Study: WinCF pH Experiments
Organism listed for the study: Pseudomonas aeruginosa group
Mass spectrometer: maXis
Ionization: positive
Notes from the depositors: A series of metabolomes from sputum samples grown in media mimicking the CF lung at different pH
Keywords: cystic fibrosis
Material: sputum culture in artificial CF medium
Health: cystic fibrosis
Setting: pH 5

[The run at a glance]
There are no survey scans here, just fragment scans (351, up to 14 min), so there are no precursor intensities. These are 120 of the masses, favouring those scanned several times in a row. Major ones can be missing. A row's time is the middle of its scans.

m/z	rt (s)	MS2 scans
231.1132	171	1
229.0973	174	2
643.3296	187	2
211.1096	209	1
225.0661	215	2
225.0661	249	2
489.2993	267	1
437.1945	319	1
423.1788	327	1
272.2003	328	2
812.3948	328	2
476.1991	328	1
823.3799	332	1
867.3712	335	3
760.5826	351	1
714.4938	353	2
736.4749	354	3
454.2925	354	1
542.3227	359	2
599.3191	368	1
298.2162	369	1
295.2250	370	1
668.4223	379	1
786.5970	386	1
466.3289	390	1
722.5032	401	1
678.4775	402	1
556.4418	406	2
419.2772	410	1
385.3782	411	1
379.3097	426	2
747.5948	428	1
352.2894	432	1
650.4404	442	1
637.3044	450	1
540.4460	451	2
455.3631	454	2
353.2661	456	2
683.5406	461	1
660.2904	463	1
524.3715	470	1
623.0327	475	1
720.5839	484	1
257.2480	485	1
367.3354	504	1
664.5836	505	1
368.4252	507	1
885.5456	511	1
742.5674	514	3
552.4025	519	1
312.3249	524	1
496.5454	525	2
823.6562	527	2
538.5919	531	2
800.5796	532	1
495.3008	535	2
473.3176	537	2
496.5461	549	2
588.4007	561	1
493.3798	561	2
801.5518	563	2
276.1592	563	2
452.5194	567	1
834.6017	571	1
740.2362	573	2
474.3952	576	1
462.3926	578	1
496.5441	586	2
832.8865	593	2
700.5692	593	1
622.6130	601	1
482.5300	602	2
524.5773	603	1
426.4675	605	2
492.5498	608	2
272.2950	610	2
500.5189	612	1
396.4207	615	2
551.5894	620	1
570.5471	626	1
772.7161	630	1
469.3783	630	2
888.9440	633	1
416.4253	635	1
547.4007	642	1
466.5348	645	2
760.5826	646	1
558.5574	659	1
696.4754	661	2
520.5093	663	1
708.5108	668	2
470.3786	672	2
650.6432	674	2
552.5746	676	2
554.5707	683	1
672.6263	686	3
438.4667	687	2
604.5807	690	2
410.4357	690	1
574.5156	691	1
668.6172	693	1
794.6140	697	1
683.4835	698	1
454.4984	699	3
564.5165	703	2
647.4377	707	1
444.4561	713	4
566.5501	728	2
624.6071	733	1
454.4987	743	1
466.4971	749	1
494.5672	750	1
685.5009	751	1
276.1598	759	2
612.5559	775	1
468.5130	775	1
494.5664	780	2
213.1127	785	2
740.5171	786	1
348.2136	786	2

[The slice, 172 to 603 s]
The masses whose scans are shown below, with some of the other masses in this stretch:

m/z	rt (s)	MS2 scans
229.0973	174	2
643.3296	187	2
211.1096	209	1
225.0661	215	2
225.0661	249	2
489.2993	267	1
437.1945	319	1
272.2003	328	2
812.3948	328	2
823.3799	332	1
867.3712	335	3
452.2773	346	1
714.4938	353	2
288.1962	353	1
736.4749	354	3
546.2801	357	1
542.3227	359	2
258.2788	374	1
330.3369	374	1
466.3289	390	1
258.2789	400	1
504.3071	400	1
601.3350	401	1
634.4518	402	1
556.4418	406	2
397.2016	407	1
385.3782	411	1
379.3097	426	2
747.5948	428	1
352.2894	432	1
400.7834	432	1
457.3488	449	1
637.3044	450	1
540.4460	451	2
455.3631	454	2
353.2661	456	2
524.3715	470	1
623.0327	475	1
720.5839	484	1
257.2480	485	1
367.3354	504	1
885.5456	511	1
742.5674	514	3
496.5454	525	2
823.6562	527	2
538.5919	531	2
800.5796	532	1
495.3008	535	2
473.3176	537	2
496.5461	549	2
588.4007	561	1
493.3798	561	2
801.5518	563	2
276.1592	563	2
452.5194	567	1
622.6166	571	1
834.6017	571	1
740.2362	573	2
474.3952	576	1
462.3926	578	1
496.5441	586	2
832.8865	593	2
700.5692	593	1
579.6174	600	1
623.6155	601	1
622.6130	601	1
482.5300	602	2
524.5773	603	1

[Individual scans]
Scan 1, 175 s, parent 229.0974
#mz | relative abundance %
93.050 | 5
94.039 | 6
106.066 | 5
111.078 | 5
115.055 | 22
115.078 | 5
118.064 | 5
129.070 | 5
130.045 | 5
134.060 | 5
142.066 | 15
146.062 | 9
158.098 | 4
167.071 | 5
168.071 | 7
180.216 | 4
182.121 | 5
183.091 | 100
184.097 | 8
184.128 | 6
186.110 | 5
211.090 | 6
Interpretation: Ion C13H13N2O2+, likely [M+H]+ of C13H12N2O2; structure open. (p = 0.94).
Peak formulas, by exact mass:
- 106.066 C7H8N+
- 115.055 C9H7+
- 118.064 C8H8N+
- 129.070 C10H9+
- 134.060 C8H8NO+ (C5H5NO lost)
- 142.066 C10H8N+ (C3H5NO2 lost)
- 183.091 C12H11N2+ (CH2O2 lost)

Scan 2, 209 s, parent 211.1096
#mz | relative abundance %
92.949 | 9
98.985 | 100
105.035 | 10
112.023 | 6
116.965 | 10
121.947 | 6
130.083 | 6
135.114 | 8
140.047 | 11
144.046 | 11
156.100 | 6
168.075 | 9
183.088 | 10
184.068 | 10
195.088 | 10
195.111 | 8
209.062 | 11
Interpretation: Ion C8H20O4P+, likely [M+H]+ of C8H19O4P; structure open. (p = 0.87). Class: Organic phosphoric acids and derivatives.
Candidates for C8H19O4P [M+H]+, with the chance of each:
- Di-n-butyl phosphate, CCCCOP(=O)(O)OCCCC: 0.43
- Octyl dihydrogen phosphate, CCCCCCCCOP(=O)(O)O: 0.04
- not listed: 0.53
Peak formulas, by exact mass:
- 98.985 H4O4P+

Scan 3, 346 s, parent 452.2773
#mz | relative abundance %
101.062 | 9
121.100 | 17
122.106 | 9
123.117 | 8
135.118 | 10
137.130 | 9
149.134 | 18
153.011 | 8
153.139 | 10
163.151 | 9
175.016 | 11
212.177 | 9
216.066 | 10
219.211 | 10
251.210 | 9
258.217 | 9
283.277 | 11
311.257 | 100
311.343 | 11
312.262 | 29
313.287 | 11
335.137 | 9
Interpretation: lysophosphatidylethanolamine; LPE 16:1; C21H42NO7P; [M+H]+. Double-bond position and branching are not determined.
Peak formulas, by exact mass:
- 123.117 C9H15+
- 135.118 C10H15+
- 175.016 C6H8O4P+
- 219.211 C16H27+
- 311.257 C19H35O3+

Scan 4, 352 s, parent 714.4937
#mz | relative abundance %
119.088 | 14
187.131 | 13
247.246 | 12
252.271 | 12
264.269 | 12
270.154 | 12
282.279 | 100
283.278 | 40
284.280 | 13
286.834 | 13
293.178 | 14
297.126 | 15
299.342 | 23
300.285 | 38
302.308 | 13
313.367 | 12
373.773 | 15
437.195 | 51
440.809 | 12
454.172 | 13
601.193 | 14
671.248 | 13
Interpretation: Ion formula probably C42H68NO8+. Much of the strong signal is not assigned to this ion.

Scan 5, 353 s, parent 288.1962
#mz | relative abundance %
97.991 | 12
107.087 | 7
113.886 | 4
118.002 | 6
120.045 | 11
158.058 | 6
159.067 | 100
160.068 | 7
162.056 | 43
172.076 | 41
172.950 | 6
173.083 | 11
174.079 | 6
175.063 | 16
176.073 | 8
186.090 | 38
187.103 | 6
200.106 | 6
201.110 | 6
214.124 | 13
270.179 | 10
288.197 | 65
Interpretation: Composition C18H26NO2+; not identified further. (p = 1.00). Class: Quinolines and derivatives.
Peak formulas, by exact mass:
- 120.045 C7H6NO+
- 159.067 C10H9NO+•
- 162.056 C9H8NO2+
- 172.076 C11H10NO+
- 173.083 C11H11NO+•
- 175.063 C10H9NO2+•
- 186.090 C12H12NO+
- 200.106 C13H14NO+ (C5H12O lost)
- 214.124 C14H16NO+ (C4H10O lost)
- 288.197 C18H26NO2+ precursor

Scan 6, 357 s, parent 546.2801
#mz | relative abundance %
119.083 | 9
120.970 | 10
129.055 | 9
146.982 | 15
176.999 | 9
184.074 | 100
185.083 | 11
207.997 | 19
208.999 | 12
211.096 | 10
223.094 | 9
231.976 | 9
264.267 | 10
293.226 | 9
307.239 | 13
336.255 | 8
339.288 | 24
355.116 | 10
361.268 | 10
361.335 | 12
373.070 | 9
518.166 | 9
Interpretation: Ion formula probably C24H46NNaO9P+. This ion alone may not settle the call. (p = 0.67).
Peak formulas, by exact mass:
- 129.055 C6H9O3+
- 146.982 C2H5NaO4P+
- 185.083 C12H11NO+•
- 207.997 C3H8NNaO6P+
- 211.096 C11H15O4+
- 223.094 C10H16NaO4+
- 293.226 C22H29+
- 355.116 C13H24O9P+

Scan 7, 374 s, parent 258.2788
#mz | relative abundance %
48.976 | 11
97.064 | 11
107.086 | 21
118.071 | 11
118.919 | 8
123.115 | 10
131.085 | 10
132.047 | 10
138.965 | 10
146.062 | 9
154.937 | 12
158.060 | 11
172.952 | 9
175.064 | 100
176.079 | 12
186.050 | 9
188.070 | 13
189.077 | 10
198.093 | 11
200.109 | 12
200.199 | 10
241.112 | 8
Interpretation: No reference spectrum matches. No confident formula.

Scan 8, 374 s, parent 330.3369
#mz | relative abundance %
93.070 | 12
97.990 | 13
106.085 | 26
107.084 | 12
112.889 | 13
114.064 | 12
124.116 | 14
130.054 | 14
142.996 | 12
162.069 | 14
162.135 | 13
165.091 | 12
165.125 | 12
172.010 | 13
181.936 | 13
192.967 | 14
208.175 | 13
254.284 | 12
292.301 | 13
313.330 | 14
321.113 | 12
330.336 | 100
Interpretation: Ion formula probably C20H44NO2+. Much of the strong signal is not assigned to this ion.

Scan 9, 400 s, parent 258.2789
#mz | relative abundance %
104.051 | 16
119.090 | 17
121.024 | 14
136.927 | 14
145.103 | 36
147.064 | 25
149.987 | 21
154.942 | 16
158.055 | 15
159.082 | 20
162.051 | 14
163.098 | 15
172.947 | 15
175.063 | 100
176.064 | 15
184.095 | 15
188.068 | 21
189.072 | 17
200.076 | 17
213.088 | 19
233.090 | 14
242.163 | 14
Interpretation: Ion formula probably C16H36NO+. Much of the strong signal is not assigned to this ion.

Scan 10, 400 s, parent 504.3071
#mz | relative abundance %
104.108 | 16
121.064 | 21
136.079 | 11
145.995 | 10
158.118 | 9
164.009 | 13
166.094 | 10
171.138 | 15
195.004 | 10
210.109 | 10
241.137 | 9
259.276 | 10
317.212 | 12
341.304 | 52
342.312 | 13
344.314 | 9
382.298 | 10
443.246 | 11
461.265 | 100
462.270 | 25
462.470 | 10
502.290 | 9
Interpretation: Likely the lipid LPE 18:0 (C23H48NO7P, [M+Na]+). (p = 0.75).
Peak formulas, by exact mass:
- 104.108 C5H14NO+
- 121.064 C8H9O+
- 158.118 C8H16NO2+
- 164.009 C2H8NNaO4P+
- 171.138 C10H19O2+
- 210.109 C9H17NNaO3+
- 317.212 C20H29O3+
- 341.304 C21H41O3+
- 344.314 C20H42NO3+
- 461.265 C21H43NaO7P+ (C2H5N lost)

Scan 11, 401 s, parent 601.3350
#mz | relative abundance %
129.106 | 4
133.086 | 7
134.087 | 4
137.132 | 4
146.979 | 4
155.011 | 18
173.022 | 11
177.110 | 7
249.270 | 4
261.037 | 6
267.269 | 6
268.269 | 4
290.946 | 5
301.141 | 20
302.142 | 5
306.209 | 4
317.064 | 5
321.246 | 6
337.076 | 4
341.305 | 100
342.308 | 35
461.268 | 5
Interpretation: Likely the lipid LPI 18:0 (C27H53O12P, [M+H]+). (p = 0.75).
Peak formulas, by exact mass:
- 133.086 C6H13O3+
- 137.132 C10H17+
- 155.011 C3H8O5P+
- 173.022 C3H10O6P+
- 261.037 C6H14O9P+
- 267.269 C18H35O+
- 301.141 C11H26O7P+
- 341.305 C21H41O3+

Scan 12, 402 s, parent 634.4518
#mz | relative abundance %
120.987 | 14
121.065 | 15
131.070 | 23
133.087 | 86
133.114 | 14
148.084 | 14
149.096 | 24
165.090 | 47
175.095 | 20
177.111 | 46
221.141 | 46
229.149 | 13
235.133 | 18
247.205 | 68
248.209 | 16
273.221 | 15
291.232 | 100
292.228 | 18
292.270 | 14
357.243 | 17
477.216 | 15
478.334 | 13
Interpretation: Composition C33H64NO10+; not identified further. (p = 1.00).
Peak formulas, by exact mass:
- 121.065 C8H9O+
- 131.070 C6H11O3+
- 133.087 C6H13O3+
- 149.096 C10H13O+
- 165.090 C10H13O2+
- 177.111 C8H17O4+
- 221.141 C13H19NO2+•
- 235.133 C14H19O3+
- 247.205 C17H27O+
- 273.221 C19H29O+
- 291.232 C19H31O2+
- 292.228 C18H30NO2+
- 478.334 C24H48NO8+

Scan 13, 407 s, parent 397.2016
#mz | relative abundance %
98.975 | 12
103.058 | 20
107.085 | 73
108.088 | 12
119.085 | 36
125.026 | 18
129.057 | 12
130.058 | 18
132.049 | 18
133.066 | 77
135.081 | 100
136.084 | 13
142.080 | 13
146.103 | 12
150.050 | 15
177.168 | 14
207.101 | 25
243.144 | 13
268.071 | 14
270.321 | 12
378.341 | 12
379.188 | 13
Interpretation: Ion C24H29O5+, likely [M+H]+ of C24H28O5; structure open.

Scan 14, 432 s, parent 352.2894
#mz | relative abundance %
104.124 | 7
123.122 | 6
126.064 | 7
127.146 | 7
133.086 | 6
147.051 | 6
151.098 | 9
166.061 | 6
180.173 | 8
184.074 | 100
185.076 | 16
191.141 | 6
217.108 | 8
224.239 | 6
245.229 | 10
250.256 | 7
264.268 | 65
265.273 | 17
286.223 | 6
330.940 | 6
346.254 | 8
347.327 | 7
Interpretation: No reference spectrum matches. No confident formula. By mass alone: 133.086 C6H13O3+.

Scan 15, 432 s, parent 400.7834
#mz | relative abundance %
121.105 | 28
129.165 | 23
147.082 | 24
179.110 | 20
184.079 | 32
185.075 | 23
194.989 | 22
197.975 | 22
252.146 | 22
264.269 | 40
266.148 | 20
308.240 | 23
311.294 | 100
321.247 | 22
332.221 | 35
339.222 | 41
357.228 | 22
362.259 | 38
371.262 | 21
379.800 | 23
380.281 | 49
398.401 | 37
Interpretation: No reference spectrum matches. No confident formula. By mass alone: 129.165 C9H21+.

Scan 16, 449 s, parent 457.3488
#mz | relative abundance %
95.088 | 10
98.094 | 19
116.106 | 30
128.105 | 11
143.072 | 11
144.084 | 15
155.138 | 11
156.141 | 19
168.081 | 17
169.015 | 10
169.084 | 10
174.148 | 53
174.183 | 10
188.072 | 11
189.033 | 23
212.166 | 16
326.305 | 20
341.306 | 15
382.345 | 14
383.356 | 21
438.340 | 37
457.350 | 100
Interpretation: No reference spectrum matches. No confident formula.

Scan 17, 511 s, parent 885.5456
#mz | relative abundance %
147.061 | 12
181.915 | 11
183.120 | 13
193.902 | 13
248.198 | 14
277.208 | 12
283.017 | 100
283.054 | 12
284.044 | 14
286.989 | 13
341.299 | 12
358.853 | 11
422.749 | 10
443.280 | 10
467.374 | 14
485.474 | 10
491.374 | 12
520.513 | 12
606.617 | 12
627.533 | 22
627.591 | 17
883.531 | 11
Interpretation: A weak lead: PI 36:2, C45H83O13P, [M+Na]+. (p = 0.65).
Peak formulas, by exact mass:
- 283.017 C6H13NaO9P+
- 443.280 C27H39O5+
- 467.374 C28H51O5+
- 485.474 C34H61O+
- 491.374 C30H51O5+
- 627.591 C39H79O5+

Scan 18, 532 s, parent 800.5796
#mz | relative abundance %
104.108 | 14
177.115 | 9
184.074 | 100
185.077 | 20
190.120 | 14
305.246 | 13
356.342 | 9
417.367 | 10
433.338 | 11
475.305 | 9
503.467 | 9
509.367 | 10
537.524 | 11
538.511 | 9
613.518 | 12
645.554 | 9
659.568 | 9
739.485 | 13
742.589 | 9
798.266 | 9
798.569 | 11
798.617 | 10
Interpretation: Ion formula probably C44H83NO9P+. (p = 0.68).
Peak formulas, by exact mass:
- 104.108 C5H14NO+
- 305.246 C20H33O2+
- 503.467 C30H63O5+
- 537.524 C35H69O3+
- 613.518 C40H69O4+

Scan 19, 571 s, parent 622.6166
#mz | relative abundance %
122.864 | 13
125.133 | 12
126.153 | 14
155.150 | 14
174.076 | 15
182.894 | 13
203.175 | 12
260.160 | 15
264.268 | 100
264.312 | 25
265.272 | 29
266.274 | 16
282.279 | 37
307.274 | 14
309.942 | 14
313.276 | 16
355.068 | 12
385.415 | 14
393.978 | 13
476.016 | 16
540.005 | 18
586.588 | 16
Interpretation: [M+H]+ of Cer 18:1;O2/22:0, C40H79NO3 (rule-based lipid annotation). Double-bond positions are not determined.
Peak formulas, by exact mass:
- 125.133 C9H17+
- 264.268 C18H34N+
- 282.279 C18H36NO+
- 586.588 C40H76NO+ (2 H2O lost)

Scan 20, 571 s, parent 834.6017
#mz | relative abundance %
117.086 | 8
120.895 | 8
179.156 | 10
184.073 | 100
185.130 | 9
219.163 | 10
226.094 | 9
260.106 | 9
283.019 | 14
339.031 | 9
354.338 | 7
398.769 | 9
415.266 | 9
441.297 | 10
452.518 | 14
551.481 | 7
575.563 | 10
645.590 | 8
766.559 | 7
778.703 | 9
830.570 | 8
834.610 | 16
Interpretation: Level 3: PC 40:6 | C48H84NO8P | [M+H]+. Only the total of carbons and double bonds is known.
Peak formulas, by exact mass:
- 184.073 C5H15NO4P+
- 354.338 C22H44NO2+
- 452.518 C31H66N+

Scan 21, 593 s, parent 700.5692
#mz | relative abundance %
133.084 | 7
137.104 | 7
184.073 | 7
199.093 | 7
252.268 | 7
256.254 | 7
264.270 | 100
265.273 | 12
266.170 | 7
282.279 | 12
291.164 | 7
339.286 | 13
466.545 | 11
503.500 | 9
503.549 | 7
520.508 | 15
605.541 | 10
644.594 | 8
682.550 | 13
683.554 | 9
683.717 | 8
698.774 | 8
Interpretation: hexosylceramide; HexCer 18:1;O2/16:0; C40H77NO8; [M+H]+. Double-bond positions are not determined.
Peak formulas, by exact mass:
- 252.268 C17H34N+
- 264.270 C18H34N+
- 282.279 C18H36NO+
- 520.508 C34H66NO2+
- 605.541 C38H71NO4+•

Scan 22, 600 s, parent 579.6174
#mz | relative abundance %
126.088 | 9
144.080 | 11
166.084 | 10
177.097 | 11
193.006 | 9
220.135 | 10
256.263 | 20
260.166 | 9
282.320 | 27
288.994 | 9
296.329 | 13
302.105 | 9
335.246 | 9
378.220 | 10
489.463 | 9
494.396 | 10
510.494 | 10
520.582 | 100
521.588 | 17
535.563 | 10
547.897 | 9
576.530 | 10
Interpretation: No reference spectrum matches. Candidate ion formulas, none certain: C38H79N2O+ 0.12.

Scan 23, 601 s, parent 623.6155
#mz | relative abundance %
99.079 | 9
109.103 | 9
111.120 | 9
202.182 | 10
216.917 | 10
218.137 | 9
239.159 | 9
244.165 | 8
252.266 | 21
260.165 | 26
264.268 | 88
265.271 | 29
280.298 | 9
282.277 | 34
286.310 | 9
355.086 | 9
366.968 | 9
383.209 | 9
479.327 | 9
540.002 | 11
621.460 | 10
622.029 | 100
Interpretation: Ion formula probably C40H80NO3+. What was isolated is the M+1 isotope of that ion.

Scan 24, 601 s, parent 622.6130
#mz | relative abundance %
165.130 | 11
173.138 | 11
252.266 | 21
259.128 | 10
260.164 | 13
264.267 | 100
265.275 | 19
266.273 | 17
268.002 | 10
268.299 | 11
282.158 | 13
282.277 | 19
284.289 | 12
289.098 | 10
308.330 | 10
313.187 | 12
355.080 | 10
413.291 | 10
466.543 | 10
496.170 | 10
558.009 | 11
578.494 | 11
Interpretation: Cer 18:1;O2/22:0, C40H79NO3, [M+H]+; ceramide by its class-specific fragments.
Peak formulas, by exact mass:
- 264.267 C18H34N+
- 268.299 C18H38N+
- 308.330 C21H42N+

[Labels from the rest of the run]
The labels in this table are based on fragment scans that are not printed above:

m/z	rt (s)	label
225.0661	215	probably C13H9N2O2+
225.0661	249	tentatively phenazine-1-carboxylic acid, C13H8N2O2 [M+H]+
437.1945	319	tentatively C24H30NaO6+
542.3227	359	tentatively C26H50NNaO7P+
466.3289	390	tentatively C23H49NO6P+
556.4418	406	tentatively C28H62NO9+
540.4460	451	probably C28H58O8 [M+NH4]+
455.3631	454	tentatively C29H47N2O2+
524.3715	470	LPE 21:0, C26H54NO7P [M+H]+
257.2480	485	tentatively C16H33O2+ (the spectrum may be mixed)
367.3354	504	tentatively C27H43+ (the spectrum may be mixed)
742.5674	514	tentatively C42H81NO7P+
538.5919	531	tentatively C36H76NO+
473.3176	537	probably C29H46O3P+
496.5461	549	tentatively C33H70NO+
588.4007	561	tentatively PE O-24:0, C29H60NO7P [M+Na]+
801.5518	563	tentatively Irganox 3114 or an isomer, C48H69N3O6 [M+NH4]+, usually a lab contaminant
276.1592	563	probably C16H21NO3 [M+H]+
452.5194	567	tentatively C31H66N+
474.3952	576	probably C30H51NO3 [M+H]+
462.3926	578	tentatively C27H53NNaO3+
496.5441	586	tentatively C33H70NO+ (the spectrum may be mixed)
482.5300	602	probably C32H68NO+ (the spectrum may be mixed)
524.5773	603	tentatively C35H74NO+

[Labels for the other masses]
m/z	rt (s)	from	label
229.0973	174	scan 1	probably C13H12N2O2 [M+H]+
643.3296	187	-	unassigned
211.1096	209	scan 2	probably C8H19O4P [M+H]+
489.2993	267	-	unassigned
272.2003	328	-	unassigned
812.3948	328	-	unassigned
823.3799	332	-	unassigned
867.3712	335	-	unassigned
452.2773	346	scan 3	LPE 16:1, C21H42NO7P [M+H]+
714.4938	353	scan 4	tentatively C42H68NO8+ (the spectrum may be mixed)
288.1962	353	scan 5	C18H26NO2+
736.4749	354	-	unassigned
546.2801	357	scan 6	tentatively C24H46NNaO9P+
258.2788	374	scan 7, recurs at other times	unassigned (perhaps background, or a peak's tail)
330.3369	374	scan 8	tentatively C20H44NO2+ (the spectrum may be mixed)
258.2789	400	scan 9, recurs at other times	tentatively C16H36NO+ (the spectrum may be mixed) (perhaps background, or a peak's tail)
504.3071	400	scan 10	likely LPE 18:0, C23H48NO7P [M+Na]+
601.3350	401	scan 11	likely LPI 18:0, C27H53O12P [M+H]+
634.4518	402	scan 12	C33H64NO10+
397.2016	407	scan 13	probably C24H28O5 [M+H]+
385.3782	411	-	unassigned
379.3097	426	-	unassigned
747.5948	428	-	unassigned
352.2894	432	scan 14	unassigned
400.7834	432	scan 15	unassigned
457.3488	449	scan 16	unassigned
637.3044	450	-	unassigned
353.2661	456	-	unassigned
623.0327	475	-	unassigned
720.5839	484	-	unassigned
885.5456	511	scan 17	tentatively PI 36:2, C45H83O13P [M+Na]+
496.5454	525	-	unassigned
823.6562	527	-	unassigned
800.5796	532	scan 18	tentatively C44H83NO9P+
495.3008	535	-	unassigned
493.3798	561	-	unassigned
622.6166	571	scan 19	Cer 18:1;O2/22:0, C40H79NO3 [M+H]+
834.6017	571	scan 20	PC 40:6, C48H84NO8P [M+H]+
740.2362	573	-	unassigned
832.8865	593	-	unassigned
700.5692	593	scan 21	HexCer 18:1;O2/16:0, C40H77NO8 [M+H]+
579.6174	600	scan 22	unassigned
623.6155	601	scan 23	perhaps an isotope peak of C40H80NO3+
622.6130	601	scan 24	Cer 18:1;O2/22:0, C40H79NO3 [M+H]+